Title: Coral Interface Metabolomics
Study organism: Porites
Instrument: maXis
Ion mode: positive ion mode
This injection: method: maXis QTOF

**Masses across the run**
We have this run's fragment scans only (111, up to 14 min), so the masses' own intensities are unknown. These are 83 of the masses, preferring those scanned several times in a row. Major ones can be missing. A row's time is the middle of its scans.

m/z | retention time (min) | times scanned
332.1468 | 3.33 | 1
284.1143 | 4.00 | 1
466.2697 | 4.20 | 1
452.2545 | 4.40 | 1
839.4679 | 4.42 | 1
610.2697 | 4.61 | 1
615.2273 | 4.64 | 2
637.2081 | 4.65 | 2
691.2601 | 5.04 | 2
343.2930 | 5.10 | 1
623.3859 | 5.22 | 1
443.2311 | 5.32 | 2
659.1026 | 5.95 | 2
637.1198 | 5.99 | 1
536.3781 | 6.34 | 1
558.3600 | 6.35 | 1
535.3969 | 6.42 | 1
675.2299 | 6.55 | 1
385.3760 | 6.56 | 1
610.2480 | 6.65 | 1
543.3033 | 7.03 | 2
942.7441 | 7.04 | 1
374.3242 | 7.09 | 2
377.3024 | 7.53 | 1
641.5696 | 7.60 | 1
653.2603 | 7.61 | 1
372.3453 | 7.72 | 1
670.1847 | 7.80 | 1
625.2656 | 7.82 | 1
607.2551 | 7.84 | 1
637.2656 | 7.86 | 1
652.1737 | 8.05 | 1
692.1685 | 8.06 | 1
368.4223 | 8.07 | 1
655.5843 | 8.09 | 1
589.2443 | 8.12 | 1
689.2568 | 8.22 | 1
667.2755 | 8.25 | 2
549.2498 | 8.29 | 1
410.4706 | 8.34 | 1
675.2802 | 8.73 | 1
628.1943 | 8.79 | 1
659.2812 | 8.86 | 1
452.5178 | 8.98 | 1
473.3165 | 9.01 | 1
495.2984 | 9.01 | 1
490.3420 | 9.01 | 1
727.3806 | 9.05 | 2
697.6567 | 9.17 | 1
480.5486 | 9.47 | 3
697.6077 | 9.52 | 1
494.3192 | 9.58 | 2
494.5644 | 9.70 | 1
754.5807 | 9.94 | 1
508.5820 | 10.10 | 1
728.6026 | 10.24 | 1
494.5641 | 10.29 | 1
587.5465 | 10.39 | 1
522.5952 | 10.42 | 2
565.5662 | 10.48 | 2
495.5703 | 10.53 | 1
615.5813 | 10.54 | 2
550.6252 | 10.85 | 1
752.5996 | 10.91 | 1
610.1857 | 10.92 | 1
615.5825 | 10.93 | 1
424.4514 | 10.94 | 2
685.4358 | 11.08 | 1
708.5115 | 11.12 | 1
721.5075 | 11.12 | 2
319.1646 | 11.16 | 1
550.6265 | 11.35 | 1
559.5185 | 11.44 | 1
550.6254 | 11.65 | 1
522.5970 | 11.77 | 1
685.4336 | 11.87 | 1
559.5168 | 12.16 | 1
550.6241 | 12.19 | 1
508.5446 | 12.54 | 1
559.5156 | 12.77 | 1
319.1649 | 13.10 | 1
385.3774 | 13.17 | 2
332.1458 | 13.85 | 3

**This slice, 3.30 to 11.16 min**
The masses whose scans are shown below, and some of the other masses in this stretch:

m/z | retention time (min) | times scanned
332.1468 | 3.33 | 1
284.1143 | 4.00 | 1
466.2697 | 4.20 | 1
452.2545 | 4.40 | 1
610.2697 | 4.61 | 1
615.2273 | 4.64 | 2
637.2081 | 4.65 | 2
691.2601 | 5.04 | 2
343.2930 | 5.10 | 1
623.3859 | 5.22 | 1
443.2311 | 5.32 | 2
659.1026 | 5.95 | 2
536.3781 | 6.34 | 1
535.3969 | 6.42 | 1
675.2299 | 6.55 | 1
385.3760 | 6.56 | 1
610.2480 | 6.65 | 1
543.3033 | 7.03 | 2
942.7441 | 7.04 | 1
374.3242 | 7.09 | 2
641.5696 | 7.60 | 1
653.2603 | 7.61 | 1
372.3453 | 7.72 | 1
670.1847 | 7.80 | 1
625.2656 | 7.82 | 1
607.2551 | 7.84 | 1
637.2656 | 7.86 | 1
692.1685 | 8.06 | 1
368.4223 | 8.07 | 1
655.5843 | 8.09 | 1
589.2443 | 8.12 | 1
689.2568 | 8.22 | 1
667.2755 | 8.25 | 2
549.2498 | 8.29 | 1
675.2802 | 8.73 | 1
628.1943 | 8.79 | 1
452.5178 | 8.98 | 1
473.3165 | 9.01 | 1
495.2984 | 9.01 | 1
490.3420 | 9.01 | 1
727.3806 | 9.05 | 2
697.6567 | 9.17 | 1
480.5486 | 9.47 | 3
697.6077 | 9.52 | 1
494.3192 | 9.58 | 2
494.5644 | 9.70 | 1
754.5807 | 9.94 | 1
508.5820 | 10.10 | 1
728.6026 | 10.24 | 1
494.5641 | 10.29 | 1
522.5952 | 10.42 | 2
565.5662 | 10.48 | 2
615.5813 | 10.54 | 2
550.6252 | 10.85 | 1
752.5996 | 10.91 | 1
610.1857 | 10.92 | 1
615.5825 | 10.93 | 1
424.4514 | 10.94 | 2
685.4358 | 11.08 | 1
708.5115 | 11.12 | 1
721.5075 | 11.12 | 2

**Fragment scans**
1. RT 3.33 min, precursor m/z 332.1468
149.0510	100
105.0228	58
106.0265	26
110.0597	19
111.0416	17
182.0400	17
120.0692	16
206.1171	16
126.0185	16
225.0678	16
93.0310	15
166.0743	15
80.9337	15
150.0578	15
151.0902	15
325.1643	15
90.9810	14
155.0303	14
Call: Fragments with one fitting formula: 126.0185 C5H4NO3+. Formula: undetermined. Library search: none.

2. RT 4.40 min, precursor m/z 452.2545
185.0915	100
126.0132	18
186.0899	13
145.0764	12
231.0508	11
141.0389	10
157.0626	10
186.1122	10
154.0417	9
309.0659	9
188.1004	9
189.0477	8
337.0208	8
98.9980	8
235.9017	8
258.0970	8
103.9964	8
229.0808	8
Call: Tentative composition C26H34N3O4+.
Annotated peaks: 145.0764 = C9H9N2+; 185.0915 = C8H13N2O3+; 186.1122 = C9H16NO3+

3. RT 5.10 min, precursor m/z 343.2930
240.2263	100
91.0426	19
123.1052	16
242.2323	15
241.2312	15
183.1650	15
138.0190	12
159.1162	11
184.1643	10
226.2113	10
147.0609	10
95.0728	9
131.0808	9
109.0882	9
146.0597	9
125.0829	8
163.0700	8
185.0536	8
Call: Tentative composition C19H39N2O3+. A better scan would help confirm this. Some main peaks are unassigned, so the spectrum may be mixed.

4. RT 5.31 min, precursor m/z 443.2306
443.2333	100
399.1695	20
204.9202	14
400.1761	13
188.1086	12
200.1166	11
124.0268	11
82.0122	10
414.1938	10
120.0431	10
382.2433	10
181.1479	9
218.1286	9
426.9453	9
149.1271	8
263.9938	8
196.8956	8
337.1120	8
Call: Tentative composition C28H31N2O3+. A better scan would help confirm this.

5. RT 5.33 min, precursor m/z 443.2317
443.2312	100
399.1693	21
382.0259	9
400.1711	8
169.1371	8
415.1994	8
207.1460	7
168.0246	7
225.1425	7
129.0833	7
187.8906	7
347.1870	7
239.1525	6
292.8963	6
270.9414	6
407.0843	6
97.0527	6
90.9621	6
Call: Tentative composition C28H31N2O3+.

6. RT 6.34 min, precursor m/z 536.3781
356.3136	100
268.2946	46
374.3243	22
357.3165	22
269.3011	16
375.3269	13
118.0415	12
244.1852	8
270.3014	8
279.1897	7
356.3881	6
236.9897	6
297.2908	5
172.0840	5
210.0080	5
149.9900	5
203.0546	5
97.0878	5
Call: Tentative composition C27H54NO9+.

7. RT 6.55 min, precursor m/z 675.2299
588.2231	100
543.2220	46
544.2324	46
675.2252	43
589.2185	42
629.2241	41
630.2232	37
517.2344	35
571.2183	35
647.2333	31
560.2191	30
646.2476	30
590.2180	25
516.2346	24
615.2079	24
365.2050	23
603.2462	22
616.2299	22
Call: Neutral losses: CO to 647.2333, CH2O2 to 629.2241, C2H4O2 to 615.2079. Formula: undetermined. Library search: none.

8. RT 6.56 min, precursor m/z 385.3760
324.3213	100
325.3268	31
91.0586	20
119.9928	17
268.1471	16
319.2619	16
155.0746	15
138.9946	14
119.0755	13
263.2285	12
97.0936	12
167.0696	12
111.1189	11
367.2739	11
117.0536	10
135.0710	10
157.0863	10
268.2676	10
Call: Fragments with one fitting formula: 157.0863 C8H13O3+. Formula: undetermined. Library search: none.

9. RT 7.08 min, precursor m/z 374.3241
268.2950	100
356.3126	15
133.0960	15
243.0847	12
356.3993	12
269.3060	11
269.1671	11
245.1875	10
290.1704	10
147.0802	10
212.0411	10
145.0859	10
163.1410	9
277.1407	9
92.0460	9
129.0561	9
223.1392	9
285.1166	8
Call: Neutral losses: H2O to 356.3126. Fragments with one fitting formula: 145.0859 C7H13O3+. Formula: undetermined. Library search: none.

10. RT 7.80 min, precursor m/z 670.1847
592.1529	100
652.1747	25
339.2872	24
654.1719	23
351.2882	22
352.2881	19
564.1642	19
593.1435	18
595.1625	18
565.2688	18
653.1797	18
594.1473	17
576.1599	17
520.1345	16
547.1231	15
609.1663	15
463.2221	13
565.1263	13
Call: Neutral losses: H2O to 652.1747. Formula candidates: C20H43NNaO18P2+, score 0.13. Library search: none.

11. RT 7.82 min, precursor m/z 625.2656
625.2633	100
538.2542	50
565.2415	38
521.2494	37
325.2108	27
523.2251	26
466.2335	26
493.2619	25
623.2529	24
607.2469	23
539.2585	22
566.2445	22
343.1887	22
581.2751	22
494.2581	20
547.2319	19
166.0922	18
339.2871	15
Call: Tentative composition C35H37N4O7+.

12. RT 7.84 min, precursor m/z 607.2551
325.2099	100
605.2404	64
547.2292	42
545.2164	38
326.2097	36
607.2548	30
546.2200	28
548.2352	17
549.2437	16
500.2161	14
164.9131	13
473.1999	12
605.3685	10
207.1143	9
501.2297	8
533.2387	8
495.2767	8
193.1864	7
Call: Tentative composition C35H35N4O6+. This ion alone may not settle the call.

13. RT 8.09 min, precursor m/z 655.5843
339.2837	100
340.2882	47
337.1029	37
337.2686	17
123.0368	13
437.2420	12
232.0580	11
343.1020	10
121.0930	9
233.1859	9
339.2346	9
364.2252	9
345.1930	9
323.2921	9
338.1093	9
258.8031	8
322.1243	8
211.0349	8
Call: Tentative composition C38H80NaO6+. A better scan would help confirm this.

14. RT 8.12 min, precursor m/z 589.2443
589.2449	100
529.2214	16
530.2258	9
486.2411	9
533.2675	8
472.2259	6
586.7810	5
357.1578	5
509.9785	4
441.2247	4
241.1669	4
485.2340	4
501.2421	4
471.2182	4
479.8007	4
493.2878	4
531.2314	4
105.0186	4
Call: Fragments with one fitting formula: 105.0186 C3H5O4+. Formula: undetermined. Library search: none.

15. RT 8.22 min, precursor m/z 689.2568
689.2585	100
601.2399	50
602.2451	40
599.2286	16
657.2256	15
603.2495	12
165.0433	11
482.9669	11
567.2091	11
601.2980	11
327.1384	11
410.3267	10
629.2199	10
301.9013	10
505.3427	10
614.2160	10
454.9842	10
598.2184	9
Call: Tentative composition C37H38N4NaO8+. This ion alone may not settle the call.

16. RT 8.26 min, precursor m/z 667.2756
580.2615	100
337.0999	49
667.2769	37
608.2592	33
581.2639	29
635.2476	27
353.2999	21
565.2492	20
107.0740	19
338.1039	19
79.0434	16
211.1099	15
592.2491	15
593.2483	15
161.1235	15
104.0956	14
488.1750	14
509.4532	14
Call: Tentative composition C37H39N4O8+. A better scan would help confirm this.

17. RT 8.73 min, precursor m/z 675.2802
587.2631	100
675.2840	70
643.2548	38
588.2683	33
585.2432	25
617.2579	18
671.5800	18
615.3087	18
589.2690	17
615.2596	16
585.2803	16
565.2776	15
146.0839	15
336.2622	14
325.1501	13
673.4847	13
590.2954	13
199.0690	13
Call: Neutral losses: CH4O to 643.2548, C2H4O2 to 615.2596. Formula: undetermined. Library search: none.

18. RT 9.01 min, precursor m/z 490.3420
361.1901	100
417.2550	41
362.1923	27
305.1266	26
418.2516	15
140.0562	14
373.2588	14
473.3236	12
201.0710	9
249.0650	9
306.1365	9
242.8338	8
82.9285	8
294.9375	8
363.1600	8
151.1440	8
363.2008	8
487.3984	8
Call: Tentative composition C31H44N3O2+.
Annotated peaks: 201.0710 = C16H9+; 249.0650 = C15H9N2O2+; 361.1901 = C23H25N2O2+ loss of C8H19N; 417.2550 = C27H33N2O2+ loss of C4H11N

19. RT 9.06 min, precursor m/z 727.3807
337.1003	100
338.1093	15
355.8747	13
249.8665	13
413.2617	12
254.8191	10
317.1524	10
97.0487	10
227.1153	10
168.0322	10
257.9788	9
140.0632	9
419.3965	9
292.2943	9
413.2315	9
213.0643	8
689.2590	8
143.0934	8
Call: Formula candidates: C34H60N2NaO11S+, score 0.08. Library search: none.

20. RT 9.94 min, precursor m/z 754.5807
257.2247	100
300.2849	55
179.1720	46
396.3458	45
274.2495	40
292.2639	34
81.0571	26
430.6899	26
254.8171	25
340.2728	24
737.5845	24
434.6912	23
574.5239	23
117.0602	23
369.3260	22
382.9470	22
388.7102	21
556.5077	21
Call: Tentative composition C43H80NO9+. Some main peaks are unassigned, so the spectrum may be mixed.

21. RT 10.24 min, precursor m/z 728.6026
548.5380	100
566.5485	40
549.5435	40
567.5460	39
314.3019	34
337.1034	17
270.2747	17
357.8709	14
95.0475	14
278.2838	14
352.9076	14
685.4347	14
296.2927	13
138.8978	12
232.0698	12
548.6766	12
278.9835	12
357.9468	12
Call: Ion formula C42H82NO8+; adduct and structure open.

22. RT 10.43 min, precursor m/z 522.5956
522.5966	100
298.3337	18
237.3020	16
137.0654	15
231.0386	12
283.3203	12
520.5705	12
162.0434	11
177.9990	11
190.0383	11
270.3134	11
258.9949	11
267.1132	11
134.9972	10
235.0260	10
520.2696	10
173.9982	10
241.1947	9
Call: Tentative composition C36H76N+. A better scan would help confirm this. Some main peaks are unassigned, so the spectrum may be mixed.

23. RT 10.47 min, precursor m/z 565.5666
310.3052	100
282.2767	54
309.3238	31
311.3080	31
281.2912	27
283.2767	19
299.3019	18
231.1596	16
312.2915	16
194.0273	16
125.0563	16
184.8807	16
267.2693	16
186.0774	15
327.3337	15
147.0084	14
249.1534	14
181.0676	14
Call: Tentative composition C36H73N2O2+. Some main peaks are unassigned, so the spectrum may be mixed.

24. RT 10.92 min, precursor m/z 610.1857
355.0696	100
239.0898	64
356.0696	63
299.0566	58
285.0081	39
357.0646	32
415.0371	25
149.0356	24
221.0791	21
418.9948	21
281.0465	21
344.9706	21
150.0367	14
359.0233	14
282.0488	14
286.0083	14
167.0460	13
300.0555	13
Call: Likely siloxane background ion.

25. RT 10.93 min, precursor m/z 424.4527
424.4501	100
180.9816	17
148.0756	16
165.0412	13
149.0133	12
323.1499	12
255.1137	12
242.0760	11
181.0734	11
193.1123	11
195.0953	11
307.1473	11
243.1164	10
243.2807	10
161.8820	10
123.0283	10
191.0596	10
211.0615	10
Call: Tentative composition C28H58NO+. A better scan would help confirm this. Some main peaks are unassigned, so the spectrum may be mixed.

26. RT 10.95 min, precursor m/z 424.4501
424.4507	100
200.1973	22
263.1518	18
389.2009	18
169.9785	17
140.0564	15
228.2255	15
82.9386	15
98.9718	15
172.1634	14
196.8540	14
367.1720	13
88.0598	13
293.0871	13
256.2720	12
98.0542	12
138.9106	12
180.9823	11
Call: Tentative composition C28H58NO+. A better scan would help confirm this. Some main peaks are unassigned, so the spectrum may be mixed.

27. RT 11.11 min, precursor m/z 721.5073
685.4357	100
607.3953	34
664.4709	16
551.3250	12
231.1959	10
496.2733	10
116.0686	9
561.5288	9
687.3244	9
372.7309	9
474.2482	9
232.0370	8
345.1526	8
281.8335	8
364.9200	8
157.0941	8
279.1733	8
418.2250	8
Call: Tentative composition C44H70N2O4P+. This ion alone may not settle the call. Some main peaks are unassigned, so the spectrum may be mixed.

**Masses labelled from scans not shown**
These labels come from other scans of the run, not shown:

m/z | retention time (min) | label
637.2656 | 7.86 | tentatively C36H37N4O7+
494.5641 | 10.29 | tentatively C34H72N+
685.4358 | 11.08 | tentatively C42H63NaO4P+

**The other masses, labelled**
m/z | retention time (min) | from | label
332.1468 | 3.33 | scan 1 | unassigned
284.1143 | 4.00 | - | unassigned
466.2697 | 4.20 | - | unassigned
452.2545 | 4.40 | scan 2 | tentatively C26H34N3O4+
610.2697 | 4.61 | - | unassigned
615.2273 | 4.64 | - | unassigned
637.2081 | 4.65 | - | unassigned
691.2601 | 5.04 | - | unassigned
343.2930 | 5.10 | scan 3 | tentatively C19H39N2O3+ (the spectrum may be mixed)
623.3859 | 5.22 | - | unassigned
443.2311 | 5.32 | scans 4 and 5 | tentatively C28H31N2O3+
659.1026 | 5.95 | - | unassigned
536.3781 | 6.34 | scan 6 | tentatively C27H54NO9+
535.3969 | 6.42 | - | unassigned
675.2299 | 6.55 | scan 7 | unassigned
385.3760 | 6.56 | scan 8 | unassigned
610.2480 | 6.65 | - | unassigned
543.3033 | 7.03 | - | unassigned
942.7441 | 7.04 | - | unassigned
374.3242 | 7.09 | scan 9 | unassigned
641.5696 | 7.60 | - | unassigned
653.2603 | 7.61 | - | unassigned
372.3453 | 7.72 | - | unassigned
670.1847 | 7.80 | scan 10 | unassigned
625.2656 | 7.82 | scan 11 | tentatively C35H37N4O7+
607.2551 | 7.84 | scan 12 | tentatively C35H35N4O6+
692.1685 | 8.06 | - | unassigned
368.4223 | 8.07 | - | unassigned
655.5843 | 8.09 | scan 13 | tentatively C38H80NaO6+
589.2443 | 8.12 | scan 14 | unassigned
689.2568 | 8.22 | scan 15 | tentatively C37H38N4NaO8+
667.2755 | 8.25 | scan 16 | tentatively C37H39N4O8+
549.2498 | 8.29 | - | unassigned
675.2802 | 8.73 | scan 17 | unassigned
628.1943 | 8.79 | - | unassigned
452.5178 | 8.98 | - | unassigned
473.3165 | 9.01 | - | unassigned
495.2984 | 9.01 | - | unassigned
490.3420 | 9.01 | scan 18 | tentatively C31H44N3O2+
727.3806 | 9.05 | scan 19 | unassigned
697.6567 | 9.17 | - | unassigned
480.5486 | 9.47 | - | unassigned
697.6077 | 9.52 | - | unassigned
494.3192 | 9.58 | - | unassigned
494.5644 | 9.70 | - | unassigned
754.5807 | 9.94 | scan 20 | tentatively C43H80NO9+ (the spectrum may be mixed)
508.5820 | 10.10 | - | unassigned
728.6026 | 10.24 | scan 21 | probably C42H82NO8+
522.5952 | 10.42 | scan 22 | tentatively C36H76N+ (the spectrum may be mixed)
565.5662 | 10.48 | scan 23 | tentatively C36H73N2O2+ (the spectrum may be mixed)
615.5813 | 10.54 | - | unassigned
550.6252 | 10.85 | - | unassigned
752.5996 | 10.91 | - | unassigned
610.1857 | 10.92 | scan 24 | probably a siloxane background ion
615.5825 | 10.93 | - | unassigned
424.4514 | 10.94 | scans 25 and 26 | tentatively C28H58NO+ (the spectrum may be mixed)
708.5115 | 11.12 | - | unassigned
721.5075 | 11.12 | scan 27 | tentatively C44H70N2O4P+ (the spectrum may be mixed)